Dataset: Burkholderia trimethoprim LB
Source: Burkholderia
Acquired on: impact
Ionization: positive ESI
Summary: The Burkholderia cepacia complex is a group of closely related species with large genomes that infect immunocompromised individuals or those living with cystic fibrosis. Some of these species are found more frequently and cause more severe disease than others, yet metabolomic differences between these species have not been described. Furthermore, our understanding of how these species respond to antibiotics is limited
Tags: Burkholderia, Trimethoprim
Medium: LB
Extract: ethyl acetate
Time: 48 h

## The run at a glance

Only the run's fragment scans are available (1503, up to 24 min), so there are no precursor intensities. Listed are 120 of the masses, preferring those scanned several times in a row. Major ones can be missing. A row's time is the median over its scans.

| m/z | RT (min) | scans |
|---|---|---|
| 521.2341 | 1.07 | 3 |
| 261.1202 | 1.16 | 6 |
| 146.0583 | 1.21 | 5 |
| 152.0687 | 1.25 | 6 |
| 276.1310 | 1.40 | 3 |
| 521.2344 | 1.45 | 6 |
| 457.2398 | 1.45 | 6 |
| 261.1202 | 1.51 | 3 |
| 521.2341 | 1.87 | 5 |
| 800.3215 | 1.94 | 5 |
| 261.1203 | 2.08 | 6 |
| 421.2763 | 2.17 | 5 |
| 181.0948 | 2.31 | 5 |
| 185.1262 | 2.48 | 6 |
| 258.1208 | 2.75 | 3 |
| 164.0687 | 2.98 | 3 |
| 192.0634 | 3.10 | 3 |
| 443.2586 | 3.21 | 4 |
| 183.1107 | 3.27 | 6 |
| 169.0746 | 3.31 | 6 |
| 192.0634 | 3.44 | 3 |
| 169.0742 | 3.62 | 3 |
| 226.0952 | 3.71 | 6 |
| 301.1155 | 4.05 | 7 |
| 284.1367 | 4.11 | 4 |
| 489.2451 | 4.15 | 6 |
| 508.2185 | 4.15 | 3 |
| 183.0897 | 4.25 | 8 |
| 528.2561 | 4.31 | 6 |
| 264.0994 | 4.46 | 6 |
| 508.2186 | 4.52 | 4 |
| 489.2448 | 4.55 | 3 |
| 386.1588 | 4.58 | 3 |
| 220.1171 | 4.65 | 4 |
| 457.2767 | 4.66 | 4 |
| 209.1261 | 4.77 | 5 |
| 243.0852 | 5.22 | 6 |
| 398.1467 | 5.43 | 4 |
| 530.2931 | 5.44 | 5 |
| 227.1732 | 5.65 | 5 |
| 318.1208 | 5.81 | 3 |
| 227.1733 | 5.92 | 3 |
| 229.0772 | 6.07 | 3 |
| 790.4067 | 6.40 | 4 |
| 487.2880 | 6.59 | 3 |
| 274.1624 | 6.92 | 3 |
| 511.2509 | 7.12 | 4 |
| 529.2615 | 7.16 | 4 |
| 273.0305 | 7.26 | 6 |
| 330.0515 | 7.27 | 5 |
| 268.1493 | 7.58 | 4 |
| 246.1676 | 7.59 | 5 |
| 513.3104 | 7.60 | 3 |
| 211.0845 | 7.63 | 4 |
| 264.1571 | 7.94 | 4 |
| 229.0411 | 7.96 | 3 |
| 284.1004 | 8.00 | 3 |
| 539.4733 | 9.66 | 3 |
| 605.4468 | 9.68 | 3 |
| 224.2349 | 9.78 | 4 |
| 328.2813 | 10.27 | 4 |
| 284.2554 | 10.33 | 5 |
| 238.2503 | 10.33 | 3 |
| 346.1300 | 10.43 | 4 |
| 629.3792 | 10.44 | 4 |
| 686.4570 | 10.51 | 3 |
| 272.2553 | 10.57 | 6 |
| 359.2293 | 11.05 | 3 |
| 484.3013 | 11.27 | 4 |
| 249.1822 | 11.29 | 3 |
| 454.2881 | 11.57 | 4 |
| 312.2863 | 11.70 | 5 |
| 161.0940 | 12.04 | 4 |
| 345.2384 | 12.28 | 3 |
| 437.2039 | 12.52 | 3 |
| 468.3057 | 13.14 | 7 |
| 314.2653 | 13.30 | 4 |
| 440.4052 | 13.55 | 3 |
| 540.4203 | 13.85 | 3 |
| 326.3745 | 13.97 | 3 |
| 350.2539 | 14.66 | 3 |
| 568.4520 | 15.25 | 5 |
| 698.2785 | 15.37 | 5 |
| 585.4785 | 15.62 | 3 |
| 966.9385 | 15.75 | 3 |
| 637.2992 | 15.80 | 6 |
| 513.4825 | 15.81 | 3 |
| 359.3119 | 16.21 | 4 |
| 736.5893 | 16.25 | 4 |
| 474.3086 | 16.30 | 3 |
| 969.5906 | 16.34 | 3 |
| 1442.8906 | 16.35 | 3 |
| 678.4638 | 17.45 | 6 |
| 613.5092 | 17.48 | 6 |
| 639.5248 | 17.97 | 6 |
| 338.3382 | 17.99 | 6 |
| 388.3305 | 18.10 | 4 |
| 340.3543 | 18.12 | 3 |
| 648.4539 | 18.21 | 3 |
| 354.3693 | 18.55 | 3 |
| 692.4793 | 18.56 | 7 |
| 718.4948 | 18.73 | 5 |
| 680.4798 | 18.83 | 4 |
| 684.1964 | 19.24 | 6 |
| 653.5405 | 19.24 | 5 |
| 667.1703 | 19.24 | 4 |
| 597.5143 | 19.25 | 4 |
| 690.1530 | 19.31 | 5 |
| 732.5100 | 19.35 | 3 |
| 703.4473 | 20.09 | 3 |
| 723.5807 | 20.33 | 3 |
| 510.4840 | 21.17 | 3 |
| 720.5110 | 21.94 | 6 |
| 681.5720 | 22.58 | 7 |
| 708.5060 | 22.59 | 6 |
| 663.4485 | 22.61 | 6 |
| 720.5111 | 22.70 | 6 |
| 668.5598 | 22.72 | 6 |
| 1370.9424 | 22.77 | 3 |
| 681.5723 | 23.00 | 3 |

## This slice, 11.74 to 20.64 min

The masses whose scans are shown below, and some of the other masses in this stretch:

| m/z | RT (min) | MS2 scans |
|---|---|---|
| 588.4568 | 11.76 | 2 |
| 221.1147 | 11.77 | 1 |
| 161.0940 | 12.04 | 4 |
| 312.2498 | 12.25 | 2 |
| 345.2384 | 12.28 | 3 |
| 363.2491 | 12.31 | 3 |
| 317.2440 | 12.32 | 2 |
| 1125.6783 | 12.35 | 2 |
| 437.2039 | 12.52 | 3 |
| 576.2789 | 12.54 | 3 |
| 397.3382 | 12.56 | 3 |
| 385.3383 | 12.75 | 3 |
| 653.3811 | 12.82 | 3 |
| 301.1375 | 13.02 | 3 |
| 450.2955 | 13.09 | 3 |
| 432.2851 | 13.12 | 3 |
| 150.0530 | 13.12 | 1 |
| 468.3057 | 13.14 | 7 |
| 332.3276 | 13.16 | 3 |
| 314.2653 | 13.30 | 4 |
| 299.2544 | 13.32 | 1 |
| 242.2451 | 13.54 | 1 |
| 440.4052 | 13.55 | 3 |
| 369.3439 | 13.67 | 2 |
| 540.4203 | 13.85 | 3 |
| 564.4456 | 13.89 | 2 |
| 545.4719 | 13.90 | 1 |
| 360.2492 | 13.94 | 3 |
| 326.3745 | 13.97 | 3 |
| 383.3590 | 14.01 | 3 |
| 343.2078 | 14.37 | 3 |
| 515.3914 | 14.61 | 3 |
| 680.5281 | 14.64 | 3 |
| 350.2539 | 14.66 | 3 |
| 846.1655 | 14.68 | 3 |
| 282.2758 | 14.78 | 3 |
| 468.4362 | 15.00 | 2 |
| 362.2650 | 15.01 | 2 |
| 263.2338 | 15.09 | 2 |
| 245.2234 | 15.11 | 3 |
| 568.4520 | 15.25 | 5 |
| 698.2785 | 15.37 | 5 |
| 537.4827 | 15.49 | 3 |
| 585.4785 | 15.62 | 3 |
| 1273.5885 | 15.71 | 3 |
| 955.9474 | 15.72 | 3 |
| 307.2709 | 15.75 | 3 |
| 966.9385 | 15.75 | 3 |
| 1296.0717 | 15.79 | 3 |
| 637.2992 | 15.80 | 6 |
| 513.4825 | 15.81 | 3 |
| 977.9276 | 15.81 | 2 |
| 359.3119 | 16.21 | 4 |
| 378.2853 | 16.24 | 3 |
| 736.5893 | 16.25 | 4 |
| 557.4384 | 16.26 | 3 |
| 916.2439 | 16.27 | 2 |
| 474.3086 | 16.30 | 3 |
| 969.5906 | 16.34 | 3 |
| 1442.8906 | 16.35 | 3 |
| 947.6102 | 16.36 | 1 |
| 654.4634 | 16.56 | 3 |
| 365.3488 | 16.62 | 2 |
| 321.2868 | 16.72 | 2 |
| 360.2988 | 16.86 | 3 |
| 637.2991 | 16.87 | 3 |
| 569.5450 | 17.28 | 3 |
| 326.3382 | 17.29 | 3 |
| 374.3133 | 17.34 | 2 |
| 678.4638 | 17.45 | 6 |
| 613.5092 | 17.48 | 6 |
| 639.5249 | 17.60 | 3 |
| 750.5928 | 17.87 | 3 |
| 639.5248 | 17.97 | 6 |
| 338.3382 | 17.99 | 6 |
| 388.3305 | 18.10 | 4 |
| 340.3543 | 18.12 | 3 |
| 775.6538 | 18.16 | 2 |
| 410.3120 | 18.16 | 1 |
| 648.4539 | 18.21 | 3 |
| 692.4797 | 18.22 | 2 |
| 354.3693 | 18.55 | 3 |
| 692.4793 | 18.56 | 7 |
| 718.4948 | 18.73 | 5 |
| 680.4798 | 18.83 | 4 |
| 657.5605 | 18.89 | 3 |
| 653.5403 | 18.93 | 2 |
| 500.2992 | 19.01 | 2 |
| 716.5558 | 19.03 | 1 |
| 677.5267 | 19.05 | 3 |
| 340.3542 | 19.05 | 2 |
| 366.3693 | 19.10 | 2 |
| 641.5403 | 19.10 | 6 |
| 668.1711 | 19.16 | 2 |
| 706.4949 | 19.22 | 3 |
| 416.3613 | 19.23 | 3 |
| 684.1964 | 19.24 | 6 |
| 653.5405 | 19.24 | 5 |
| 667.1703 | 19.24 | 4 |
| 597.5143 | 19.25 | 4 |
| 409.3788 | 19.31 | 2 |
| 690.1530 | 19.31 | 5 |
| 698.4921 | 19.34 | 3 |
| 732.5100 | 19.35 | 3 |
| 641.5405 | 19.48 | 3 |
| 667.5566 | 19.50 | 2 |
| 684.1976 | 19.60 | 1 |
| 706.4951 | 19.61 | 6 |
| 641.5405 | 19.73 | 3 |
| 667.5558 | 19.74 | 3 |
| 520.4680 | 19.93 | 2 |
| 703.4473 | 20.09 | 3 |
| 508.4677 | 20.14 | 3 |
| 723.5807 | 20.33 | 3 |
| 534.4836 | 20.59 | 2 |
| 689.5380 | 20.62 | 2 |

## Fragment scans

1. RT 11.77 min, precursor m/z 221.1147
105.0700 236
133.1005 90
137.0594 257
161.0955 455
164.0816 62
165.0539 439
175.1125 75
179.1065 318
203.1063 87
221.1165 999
Precursor loses H2O to 203.1063, C2H2O to 179.1065, C4H8 to 165.0539, C2H4O2 to 161.0955. Peaks explained: 179.1065 C11H15O2+, 165.0539 C9H9O3+, 161.0955 C11H13O+. Likely formula C13H16O3 ([M+H]+, ion C13H17O3+).
Structure candidates for C13H16O3 [M+H]+, most likely first:
  CC(=O)C=CC12OC1(C)C=CC(=O)C2(C)C: 0.29
  7-tert-butyl-1-oxaspiro[4.5]deca-6,9-diene-2,8-dione, CC(C)(C)C1=CC2(C=CC1=O)CCC(=O)O2: 0.05
  not listed: 0.66

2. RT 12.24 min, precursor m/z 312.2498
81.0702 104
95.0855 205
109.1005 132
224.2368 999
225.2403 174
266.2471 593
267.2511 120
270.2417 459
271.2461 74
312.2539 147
Precursor loses C2H2O to 270.2417, CH2O2 to 266.2471. Assigned product ions: 270.2417 C16H32NO2+, 266.2471 C17H32NO+, 224.2368 C15H30N+, 109.1005 C8H13+, 95.0855 C7H11+, 81.0702 C6H9+. Likely formula C18H33NO3 ([M+H]+, ion C18H34NO3+). Likely class: Carboxylic acids and derivatives.
Structure candidates for C18H33NO3 [M+H]+, most likely first:
  CCCCCCC=CCCCCCCC(NC(C)=O)C(=O)O (in silico): 0.16
  not listed: 0.84

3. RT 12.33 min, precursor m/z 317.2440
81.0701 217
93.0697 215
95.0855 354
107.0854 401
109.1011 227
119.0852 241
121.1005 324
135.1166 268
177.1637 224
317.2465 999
Fragment formulas: 135.1166 C10H15+, 121.1005 C9H13+, 119.0852 C9H11+, 109.1011 C8H13+, 107.0854 C8H11+, 95.0855 C7H11+. The ion is C21H33O2+.

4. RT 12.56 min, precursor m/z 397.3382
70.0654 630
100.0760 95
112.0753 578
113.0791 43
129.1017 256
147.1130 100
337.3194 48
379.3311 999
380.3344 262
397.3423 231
Peaks explained: 379.3311 C23H43N2O2+, 147.1130 C6H15N2O2+, 129.1017 C6H13N2O+, 112.0753 C6H10NO+, 100.0760 C5H10NO+, 70.0654 C4H8N+. Likely formula C23H44N2O3 ([M+H]+, ion C23H45N2O3+).

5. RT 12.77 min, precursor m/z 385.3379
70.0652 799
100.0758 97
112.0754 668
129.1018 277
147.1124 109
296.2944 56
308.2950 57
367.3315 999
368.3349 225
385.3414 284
Peaks explained: 367.3315 C22H43N2O2+, 147.1124 C6H15N2O2+, 129.1018 C6H13N2O+, 112.0754 C6H10NO+, 100.0758 C5H10NO+, 70.0652 C4H8N+. Likely formula C22H44N2O3 ([M+H]+, ion C22H45N2O3+).

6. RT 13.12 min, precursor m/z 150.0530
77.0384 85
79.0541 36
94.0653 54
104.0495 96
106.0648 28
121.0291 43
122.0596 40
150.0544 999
Assigned ions: 104.0495 C7H6N+, 77.0384 C6H5+. The ion is C8H8NO2+.

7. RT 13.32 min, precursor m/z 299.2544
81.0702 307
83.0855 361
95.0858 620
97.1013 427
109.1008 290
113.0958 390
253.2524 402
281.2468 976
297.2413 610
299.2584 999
Precursor loses H2O to 281.2468, CH2O2 to 253.2524. Assigned product ions: 281.2468 C18H33O2+, 253.2524 C17H33O+, 113.0958 C7H13O+, 97.1013 C7H13+, 95.0858 C7H11+, 83.0855 C6H11+. Likely formula C18H34O3 ([M+H]+, ion C18H35O3+).
Structure candidates for C18H34O3 [M+H]+, most likely first:
  12-Oxooctadecanoic acid, CCCCCCC(=O)CCCCCCCCCCC(=O)O: 0.23
  not listed: 0.77

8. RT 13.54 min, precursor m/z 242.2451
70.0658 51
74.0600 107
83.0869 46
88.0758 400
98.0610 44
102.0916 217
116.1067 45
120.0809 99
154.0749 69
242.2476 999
Assigned ions: 102.0916 C5H12NO+, 88.0758 C4H10NO+, 74.0600 C3H8NO+, 70.0658 C4H8N+. Likely formula C15H31NO ([M+H]+, ion C15H32NO+).
Structure candidates for C15H31NO [M+H]+, most likely first:
  Pentadecanamide, CCCCCCCCCCCCCCC(N)=O: 0.45
  not listed: 0.55

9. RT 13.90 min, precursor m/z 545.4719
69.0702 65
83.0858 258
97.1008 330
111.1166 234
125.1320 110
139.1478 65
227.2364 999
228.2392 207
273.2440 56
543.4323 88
Tentative composition C32H65O6+. This ion alone may not settle the call.

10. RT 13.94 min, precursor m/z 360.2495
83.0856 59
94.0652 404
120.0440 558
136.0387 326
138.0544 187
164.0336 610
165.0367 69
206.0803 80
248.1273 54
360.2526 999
By mass alone: 120.0440 C7H6NO+, 94.0652 C6H8N+, 83.0856 C6H11+. No confident formula. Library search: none.

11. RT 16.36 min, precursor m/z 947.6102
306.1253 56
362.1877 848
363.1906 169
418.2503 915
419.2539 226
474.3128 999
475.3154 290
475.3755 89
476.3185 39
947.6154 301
Tentative composition C56H89N2O6P2+. This ion alone may not settle the call.

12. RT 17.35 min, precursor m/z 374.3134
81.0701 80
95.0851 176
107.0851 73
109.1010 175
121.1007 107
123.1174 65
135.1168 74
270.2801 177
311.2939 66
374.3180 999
Peaks explained: 135.1168 C10H15+, 121.1007 C9H13+, 109.1010 C8H13+, 107.0851 C8H11+, 95.0851 C7H11+, 81.0701 C6H9+. Tentative composition C23H40N3O+.

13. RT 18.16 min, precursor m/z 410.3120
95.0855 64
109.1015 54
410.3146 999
Likely formula C23H46ClNO ([M+Na]+, ion C23H46ClNNaO+). Likely class: Fatty Acyls. This ion alone may not settle the call.

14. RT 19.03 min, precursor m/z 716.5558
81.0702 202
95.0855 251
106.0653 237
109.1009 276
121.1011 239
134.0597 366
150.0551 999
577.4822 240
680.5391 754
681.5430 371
By mass alone: 134.0597 C8H8NO+, 121.1011 C9H13+, 109.1009 C8H13+, 106.0653 C7H8N+, 95.0855 C7H11+. No confident formula. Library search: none.

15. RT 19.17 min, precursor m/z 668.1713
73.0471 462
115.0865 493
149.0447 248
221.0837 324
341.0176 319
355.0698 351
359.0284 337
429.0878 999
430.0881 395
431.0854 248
By mass alone: 149.0447 C5H9O5+, 115.0865 C5H11N2O+. No confident formula. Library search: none.

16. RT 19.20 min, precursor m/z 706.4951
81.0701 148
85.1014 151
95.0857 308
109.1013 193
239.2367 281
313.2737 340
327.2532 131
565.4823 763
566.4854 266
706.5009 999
Precursor loses C2H8NO4P to 565.4823. Peaks explained: 565.4823 C35H65O5+, 313.2737 C19H37O3+. [M+H]+ of C37H72NO9P; a weak lead is CCCCCCCCCCCCCCCC(=O)NCCOP(=O)(O)OCC(COC(=O)CCCCC)OC(=O)CCCCCCCCC or something close to it.

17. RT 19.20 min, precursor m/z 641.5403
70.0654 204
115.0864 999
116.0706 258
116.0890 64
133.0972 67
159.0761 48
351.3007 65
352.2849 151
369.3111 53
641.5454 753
Assigned product ions: 352.2849 C21H38NO3+, 116.0706 C5H10NO2+, 115.0864 C5H11N2O+, 70.0654 C4H8N+. Likely formula C37H72N2O6 ([M+H]+, ion C37H73N2O6+). Likely class: Carboxylic acids and derivatives.

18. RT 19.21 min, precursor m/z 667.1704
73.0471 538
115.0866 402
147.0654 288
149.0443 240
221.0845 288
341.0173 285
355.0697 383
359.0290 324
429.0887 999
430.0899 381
By mass alone: 149.0443 C5H9O5+, 147.0654 C6H11O4+, 115.0866 C5H11N2O+. No confident formula. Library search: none.

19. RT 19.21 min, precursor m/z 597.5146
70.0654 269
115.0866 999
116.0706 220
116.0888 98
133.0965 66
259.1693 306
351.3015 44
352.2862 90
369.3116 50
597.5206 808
Peaks explained: 259.1693 C17H23O2+, 116.0706 C5H10NO2+, 115.0866 C5H11N2O+, 70.0654 C4H8N+. [M+H]+ of C35H68N2O5; a weak lead is 5-amino-2-(9-undecanoyloxynonadecanoylamino)pentanoic acid, CCCCCCCCCCC(=O)OC(CCCCCCCCCC)CCCCCCCC(=O)NC(CCCN)C(=O)O or something close to it.

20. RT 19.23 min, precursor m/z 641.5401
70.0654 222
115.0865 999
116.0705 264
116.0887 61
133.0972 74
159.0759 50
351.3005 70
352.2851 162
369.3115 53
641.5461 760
Fragments: 352.2851 C21H38NO3+, 351.3005 C21H39N2O2+, 133.0972 C5H13N2O2+, 116.0705 C5H10NO2+, 115.0865 C5H11N2O+, 70.0654 C4H8N+. Likely formula C37H72N2O6 ([M+H]+, ion C37H73N2O6+). Likely class: Carboxylic acids and derivatives.

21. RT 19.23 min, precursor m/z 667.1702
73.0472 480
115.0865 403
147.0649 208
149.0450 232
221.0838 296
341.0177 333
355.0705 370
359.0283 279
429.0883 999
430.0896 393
By mass alone: 147.0649 C6H11O4+, 115.0865 C5H11N2O+. No confident formula. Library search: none.

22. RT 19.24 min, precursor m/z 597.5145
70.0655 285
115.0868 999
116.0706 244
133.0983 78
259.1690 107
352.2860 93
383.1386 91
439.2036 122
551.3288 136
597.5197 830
Peaks explained: 116.0706 C5H10NO2+, 115.0868 C5H11N2O+, 70.0655 C4H8N+. [M+H]+ of C35H68N2O5; a weak lead is 5-amino-2-(9-undecanoyloxynonadecanoylamino)pentanoic acid, CCCCCCCCCCC(=O)OC(CCCCCCCCCC)CCCCCCCC(=O)NC(CCCN)C(=O)O or something close to it. Likely class: Carboxylic acids and derivatives.

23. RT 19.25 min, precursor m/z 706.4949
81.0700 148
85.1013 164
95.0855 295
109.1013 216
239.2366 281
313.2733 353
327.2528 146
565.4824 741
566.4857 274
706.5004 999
Precursor loses C2H8NO4P to 565.4824. Fragments: 565.4824 C35H65O5+, 313.2733 C19H37O3+, 95.0855 C7H11+. [M+H]+ of C37H72NO9P; a weak lead is CCCCCCCCCCCCCCCC(=O)NCCOP(=O)(O)OCC(COC(=O)CCCCC)OC(=O)CCCCCCCCC or something close to it.

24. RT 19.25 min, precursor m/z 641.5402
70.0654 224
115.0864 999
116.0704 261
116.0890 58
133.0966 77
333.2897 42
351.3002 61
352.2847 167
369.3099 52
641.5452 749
Assigned product ions: 116.0704 C5H10NO2+, 115.0864 C5H11N2O+, 70.0654 C4H8N+. Likely formula C37H72N2O6 ([M+H]+, ion C37H73N2O6+). Likely class: Carboxylic acids and derivatives.

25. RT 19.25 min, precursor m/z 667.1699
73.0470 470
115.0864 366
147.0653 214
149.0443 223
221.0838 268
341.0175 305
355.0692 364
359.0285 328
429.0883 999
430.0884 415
By mass alone: 149.0443 C5H9O5+, 147.0653 C6H11O4+, 115.0864 C5H11N2O+. No confident formula. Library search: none.

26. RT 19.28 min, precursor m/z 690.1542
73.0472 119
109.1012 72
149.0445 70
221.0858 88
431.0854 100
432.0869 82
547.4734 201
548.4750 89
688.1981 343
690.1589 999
By mass alone: 149.0445 C5H9O5+, 109.1012 C8H13+. No confident formula. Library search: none.

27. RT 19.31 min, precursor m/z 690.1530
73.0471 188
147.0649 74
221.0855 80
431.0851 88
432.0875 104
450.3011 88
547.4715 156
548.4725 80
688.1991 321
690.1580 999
By mass alone: 147.0649 C6H11O4+. No confident formula. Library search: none.

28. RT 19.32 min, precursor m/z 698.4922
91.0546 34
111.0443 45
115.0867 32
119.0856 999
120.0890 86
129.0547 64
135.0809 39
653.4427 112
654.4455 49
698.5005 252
By mass alone: 129.0547 C6H9O3+, 119.0856 C9H11+. No confident formula. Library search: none.

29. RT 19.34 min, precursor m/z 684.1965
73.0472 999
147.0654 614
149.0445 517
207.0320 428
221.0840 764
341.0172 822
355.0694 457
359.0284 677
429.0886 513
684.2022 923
By mass alone: 149.0445 C5H9O5+, 147.0654 C6H11O4+. No confident formula. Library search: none.

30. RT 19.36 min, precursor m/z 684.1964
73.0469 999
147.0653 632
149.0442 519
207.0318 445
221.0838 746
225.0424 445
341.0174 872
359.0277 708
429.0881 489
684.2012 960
By mass alone: 149.0442 C5H9O5+, 147.0653 C6H11O4+. No confident formula. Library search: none.

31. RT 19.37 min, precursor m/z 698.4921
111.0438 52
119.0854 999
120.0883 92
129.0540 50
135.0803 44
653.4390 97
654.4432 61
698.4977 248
Likely formula C42H64O7 ([M+NH4]+, ion C42H68NO7+). This scan alone may not settle the call.
Structure candidates for C42H64O7 [M+NH4]+, most likely first:
  CCCCCCCCCCCCCCCCCC(=O)OCC(O)C1OC(c2ccc(C)c(C)c2)OC2COC(c3ccc(C)c(C)c3)OC21: 0.38
  not listed: 0.62

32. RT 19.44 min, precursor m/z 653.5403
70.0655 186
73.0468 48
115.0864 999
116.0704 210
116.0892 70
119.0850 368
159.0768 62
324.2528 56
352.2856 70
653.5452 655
Likely formula C38H72N2O6 ([M+H]+, ion C38H73N2O6+). Likely class: Carboxylic acids and derivatives. This scan alone may not settle the call.
Structure candidates for C38H72N2O6 [M+H]+, most likely first:
  CCCCCCCCCCCC(CC(=O)NC(CCCN)C(=O)O)OC(=O)CC(O)CCCCCCCC1CC1CCCCCC (in silico): 0.09
  CCCCCCCCCCCC(CC(=O)NC(CCCN)C(=O)O)OC(=O)C(O)CCCCCCCCC1CC1CCCCCC (in silico): 0.05
  not listed: 0.86

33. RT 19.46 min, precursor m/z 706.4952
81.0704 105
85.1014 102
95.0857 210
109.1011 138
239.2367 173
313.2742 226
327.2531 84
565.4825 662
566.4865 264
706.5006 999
Precursor loses C2H8NO4P to 565.4825. Fragment formulas: 565.4825 C35H65O5+, 313.2742 C19H37O3+, 239.2367 C16H31O+, 109.1011 C8H13+, 95.0857 C7H11+, 81.0704 C6H9+. [M+H]+ of C37H72NO9P; a weak lead is CCCCCCCCCCCCCCCC(=O)NCCOP(=O)(O)OCC(COC(=O)CCCCC)OC(=O)CCCCCCCCC or something close to it. Likely class: Glycerophospholipids.

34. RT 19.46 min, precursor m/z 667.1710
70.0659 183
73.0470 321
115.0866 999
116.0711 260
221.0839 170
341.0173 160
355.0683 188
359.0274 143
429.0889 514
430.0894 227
Reads as siloxane background ion.

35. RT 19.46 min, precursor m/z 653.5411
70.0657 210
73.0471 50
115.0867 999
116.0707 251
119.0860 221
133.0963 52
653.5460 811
Tentative composition C38H73N2O6+. Likely class: Carboxylic acids and derivatives. This scan alone may not settle the call.

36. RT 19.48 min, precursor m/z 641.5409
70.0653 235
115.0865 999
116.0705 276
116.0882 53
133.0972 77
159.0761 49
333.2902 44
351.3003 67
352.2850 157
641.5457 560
Assigned ions: 352.2850 C21H38NO3+, 116.0705 C5H10NO2+, 115.0865 C5H11N2O+, 70.0653 C4H8N+. Likely formula C37H72N2O6 ([M+H]+, ion C37H73N2O6+). Likely class: Carboxylic acids and derivatives.

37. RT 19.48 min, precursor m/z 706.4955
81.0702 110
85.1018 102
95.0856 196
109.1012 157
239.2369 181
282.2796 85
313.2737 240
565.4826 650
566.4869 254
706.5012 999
Precursor loses C2H8NO4P to 565.4826. Peaks explained: 565.4826 C35H65O5+, 313.2737 C19H37O3+, 239.2369 C16H31O+, 95.0856 C7H11+. [M+H]+ of C37H72NO9P; a weak lead is CCCCCCCCCCCCCCCC(=O)NCCOP(=O)(O)OCC(COC(=O)CCCCC)OC(=O)CCCCCCCCC or something close to it. Likely class: Glycerophospholipids.

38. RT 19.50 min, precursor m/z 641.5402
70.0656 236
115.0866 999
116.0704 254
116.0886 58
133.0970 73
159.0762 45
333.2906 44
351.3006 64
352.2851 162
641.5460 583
Fragment formulas: 352.2851 C21H38NO3+, 351.3006 C21H39N2O2+, 133.0970 C5H13N2O2+, 116.0704 C5H10NO2+, 115.0866 C5H11N2O+, 70.0656 C4H8N+. Likely formula C37H72N2O6 ([M+H]+, ion C37H73N2O6+). Likely class: Carboxylic acids and derivatives.

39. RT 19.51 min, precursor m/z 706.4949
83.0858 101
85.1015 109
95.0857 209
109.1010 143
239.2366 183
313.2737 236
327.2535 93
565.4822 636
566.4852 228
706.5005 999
Precursor loses C2H8NO4P to 565.4822. Fragments: 565.4822 C35H65O5+, 313.2737 C19H37O3+. [M+H]+ of C37H72NO9P; a weak lead is CCCCCCCCCCCCCCCC(=O)NCCOP(=O)(O)OCC(COC(=O)CCCCC)OC(=O)CCCCCCCCC or something close to it. Likely class: Glycerophospholipids.

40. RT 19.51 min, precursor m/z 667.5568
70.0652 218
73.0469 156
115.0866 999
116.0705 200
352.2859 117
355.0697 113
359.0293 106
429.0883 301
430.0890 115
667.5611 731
Likely formula C39H74N2O6 ([M+H]+, ion C39H75N2O6+). Likely class: Carboxylic acids and derivatives. This scan alone may not settle the call.

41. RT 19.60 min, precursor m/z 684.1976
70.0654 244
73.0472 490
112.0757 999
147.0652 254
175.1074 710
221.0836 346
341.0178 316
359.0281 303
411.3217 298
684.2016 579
By mass alone: 147.0652 C6H11O4+, 112.0757 C6H10NO+, 70.0654 C4H8N+. Commonly read as 70.0654 (proline immonium), though other structures fit. No confident formula. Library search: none.

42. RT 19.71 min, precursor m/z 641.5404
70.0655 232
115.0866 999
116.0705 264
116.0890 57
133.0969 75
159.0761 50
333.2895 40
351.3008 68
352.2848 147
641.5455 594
Assigned product ions: 116.0705 C5H10NO2+, 115.0866 C5H11N2O+, 70.0655 C4H8N+. Likely formula C37H72N2O6 ([M+H]+, ion C37H73N2O6+).

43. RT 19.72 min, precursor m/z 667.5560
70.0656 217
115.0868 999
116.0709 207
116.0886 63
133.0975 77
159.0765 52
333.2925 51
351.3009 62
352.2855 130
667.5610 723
Fragments: 352.2855 C21H38NO3+, 116.0709 C5H10NO2+, 115.0868 C5H11N2O+, 70.0656 C4H8N+. Likely formula C39H74N2O6 ([M+H]+, ion C39H75N2O6+). Likely class: Carboxylic acids and derivatives.
Structure candidates for C39H74N2O6 [M+H]+, most likely first:
  CCCCCCC=CCCCCCCCC(O)CC(=O)OC(CCCCCCCCCCCCC)CC(=O)NC(CCCN)C(=O)O (in silico): 0.11
  not listed: 0.89

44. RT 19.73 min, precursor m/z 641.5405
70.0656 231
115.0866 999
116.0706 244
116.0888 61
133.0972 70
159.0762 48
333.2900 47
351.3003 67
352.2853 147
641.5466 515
Fragment formulas: 352.2853 C21H38NO3+, 351.3003 C21H39N2O2+, 133.0972 C5H13N2O2+, 116.0706 C5H10NO2+, 115.0866 C5H11N2O+, 70.0656 C4H8N+. Likely formula C37H72N2O6 ([M+H]+, ion C37H73N2O6+). Likely class: Carboxylic acids and derivatives.

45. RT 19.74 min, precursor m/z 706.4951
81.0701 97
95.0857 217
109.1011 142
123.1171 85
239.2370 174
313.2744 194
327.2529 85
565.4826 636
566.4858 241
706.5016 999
Precursor loses C2H8NO4P to 565.4826. Peaks explained: 565.4826 C35H65O5+, 95.0857 C7H11+. [M+H]+ of C37H72NO9P; a weak lead is CCCCCCCCCCCCCCCC(=O)NCCOP(=O)(O)OCC(COC(=O)CCCCC)OC(=O)CCCCCCCCC or something close to it. Likely class: Glycerophospholipids.

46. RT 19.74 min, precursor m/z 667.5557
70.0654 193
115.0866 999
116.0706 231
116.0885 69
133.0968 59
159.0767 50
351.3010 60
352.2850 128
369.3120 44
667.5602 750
Fragments: 116.0706 C5H10NO2+, 115.0866 C5H11N2O+. Likely formula C39H74N2O6 ([M+H]+, ion C39H75N2O6+). Likely class: Carboxylic acids and derivatives.
Structure candidates for C39H74N2O6 [M+H]+, most likely first:
  CCCCCCC=CCCCCCCCC(O)CC(=O)OC(CCCCCCCCCCCCC)CC(=O)NC(CCCN)C(=O)O (in silico): 0.11
  not listed: 0.89

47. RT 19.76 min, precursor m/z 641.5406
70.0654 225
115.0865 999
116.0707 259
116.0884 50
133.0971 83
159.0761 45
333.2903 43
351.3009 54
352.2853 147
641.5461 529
Fragments: 352.2853 C21H38NO3+, 116.0707 C5H10NO2+, 115.0865 C5H11N2O+, 70.0654 C4H8N+. Likely formula C37H72N2O6 ([M+H]+, ion C37H73N2O6+). Likely class: Carboxylic acids and derivatives.

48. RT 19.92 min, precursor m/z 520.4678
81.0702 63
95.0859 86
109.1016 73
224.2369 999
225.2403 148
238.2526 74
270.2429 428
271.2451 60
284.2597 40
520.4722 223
By mass alone: 109.1016 C8H13+, 95.0859 C7H11+, 81.0702 C6H9+. Tentative formulas, best first: C33H62NO3+, score 0.87. The first would be C33H61NO3 as [M+H]+. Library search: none.

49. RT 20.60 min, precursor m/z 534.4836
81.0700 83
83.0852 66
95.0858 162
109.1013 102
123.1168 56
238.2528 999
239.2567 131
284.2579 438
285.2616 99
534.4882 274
Tentative formulas, best first: C34H64NO3+, score 0.67. The first would be C34H63NO3 as [M+H]+. Under C34H64NO3+: assigned ions: 284.2579 C17H34NO2+, 238.2528 C16H32N+, 109.1013 C8H13+, 95.0858 C7H11+. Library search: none.

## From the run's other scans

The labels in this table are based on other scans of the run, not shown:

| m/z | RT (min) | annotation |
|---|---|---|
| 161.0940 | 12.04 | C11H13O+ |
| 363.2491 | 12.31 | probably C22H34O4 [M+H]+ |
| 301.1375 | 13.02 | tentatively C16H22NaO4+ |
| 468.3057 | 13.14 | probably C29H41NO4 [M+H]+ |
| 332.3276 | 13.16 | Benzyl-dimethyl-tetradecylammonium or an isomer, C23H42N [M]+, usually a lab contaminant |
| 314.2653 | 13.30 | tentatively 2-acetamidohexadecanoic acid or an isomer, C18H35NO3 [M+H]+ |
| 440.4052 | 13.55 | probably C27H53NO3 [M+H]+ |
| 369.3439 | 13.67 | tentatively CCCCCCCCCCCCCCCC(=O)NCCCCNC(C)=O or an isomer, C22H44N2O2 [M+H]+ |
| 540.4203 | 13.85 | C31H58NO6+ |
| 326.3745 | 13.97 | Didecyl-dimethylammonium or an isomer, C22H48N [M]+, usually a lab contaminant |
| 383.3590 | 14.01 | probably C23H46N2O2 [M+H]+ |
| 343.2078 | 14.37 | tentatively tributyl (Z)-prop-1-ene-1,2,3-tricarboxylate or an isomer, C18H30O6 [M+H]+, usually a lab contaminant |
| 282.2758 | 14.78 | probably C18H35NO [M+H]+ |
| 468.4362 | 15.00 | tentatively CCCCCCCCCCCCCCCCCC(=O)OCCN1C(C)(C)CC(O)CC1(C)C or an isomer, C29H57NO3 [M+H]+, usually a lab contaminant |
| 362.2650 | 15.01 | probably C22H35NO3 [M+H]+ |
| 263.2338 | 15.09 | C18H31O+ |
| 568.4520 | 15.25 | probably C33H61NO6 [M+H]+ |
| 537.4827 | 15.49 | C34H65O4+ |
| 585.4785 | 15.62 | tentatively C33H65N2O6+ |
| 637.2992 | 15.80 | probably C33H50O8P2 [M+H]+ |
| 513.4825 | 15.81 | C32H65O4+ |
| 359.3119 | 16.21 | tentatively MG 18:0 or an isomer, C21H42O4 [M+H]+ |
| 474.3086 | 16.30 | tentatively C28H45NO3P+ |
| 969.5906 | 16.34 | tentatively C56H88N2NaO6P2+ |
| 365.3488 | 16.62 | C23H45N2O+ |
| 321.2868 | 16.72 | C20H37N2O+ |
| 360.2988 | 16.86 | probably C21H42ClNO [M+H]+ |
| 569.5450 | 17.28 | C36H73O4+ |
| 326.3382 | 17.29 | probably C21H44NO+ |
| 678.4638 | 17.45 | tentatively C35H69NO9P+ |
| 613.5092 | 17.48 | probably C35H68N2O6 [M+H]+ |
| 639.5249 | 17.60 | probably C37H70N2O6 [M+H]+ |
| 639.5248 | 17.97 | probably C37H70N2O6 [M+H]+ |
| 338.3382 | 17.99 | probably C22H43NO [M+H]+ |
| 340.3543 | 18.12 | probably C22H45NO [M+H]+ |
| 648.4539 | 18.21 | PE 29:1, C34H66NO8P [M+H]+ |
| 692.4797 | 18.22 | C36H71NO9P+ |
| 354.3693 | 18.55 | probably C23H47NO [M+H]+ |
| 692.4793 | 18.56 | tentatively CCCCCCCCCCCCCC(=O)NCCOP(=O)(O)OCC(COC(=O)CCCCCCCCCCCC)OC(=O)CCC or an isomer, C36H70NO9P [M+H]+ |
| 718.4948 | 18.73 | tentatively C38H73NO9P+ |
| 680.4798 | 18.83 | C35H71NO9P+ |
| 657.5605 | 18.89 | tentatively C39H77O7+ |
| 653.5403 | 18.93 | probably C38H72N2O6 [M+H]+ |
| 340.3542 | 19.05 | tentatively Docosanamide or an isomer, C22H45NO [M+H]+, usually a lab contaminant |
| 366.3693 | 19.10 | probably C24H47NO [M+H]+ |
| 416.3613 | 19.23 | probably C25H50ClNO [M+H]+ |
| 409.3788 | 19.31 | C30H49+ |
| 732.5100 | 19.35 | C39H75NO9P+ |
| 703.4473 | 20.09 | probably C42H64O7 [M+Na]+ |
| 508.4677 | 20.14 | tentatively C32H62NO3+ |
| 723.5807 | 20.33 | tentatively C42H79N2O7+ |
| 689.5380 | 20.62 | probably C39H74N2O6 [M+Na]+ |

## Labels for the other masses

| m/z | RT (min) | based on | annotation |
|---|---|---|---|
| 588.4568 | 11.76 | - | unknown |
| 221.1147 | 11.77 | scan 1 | probably C13H16O3 [M+H]+ |
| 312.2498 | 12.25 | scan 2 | probably C18H33NO3 [M+H]+ |
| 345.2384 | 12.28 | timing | probably [M+H-H2O]+ of the molecule that gives 363.2491 (C22H34O4) |
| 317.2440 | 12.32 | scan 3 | C21H33O2+ |
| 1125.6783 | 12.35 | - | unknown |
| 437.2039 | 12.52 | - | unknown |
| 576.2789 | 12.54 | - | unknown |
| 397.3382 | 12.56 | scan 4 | probably C23H44N2O3 [M+H]+ |
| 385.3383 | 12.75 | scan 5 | probably C22H44N2O3 [M+H]+ |
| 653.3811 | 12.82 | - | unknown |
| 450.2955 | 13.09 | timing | probably [M+H-H2O]+ of the molecule that gives 468.3057 (C29H41NO4) |
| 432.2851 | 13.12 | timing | probably [M+H-2H2O]+ of the molecule that gives 468.3057 (C29H41NO4) |
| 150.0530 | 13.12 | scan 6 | C8H8NO2+ |
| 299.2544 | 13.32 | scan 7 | probably C18H34O3 [M+H]+ |
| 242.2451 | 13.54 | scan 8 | probably C15H31NO [M+H]+ |
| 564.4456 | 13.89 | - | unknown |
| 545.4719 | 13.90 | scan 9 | tentatively C32H65O6+ |
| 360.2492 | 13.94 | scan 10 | unknown |
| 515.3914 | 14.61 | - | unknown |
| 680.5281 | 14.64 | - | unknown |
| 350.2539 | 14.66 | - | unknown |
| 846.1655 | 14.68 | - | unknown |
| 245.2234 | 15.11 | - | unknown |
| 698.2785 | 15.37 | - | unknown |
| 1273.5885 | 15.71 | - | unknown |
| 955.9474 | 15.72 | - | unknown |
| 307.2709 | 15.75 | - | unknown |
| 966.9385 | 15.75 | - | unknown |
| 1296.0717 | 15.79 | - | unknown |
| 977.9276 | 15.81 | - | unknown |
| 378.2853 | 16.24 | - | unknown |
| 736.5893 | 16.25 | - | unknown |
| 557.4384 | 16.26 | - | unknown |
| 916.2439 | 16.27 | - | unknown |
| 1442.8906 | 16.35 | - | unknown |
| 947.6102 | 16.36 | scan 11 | tentatively C56H89N2O6P2+ |
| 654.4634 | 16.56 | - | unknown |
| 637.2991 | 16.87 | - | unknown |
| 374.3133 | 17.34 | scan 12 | tentatively C23H40N3O+ |
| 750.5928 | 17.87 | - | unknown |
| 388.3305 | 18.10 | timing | probably [M+H]+ of the molecule that gives 410.3120 (C23H46ClNO) |
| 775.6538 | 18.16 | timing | probably [2M+H]+ of the molecule that gives 410.3120 (C23H46ClNO) |
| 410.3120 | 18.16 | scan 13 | probably C23H46ClNO [M+Na]+ |
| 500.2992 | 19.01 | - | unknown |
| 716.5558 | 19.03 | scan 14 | unknown |
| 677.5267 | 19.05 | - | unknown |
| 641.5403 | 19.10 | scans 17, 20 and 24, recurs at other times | probably C37H72N2O6 [M+H]+ (perhaps background, or a peak's tail) |
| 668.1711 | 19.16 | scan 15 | unknown |
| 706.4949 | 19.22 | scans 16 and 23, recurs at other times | tentatively CCCCCCCCCCCCCCCC(=O)NCCOP(=O)(O)OCC(COC(=O)CCCCC)OC(=O)CCCCCCCCC or an isomer, C37H72NO9P [M+H]+ (perhaps background, or a peak's tail) |
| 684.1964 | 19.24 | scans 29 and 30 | unknown |
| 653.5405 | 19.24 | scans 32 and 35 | probably C38H72N2O6 [M+H]+ |
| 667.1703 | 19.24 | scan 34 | probably a siloxane background ion |
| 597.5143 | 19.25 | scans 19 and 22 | tentatively 5-amino-2-(9-undecanoyloxynonadecanoylamino)pentanoic acid or an isomer, C35H68N2O5 [M+H]+ |
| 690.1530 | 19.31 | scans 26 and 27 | unknown |
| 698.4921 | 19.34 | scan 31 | probably C42H64O7 [M+NH4]+ |
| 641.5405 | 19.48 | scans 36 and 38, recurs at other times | probably C37H72N2O6 [M+H]+ (perhaps background, or a peak's tail) |
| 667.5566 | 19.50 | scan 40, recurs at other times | probably C39H74N2O6 [M+H]+ (perhaps background, or a peak's tail) |
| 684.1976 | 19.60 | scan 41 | unknown |
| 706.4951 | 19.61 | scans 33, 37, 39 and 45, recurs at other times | tentatively CCCCCCCCCCCCCCCC(=O)NCCOP(=O)(O)OCC(COC(=O)CCCCC)OC(=O)CCCCCCCCC or an isomer, C37H72NO9P [M+H]+ (perhaps background, or a peak's tail) |
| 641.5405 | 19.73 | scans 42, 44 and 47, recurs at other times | probably C37H72N2O6 [M+H]+ (perhaps background, or a peak's tail) |
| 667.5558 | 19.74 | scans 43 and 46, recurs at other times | probably C39H74N2O6 [M+H]+ (perhaps background, or a peak's tail) |
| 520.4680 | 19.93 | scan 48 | unknown |
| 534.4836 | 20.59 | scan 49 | unknown |

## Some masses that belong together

- At 12.31 min, 2 masses probably come from one molecule, C22H34O4: 363.2491 [M+H]+ and 345.2384 [M+H-H2O]+.
- At 13.14 min, 3 masses probably come from one molecule, C29H41NO4: 468.3057 [M+H]+, 450.2955 [M+H-H2O]+ and 432.2851 [M+H-2H2O]+.
- At 18.16 min, 3 masses probably come from one molecule, C23H46ClNO: 410.3120 [M+Na]+, 388.3305 [M+H]+ and 775.6538 [2M+H]+.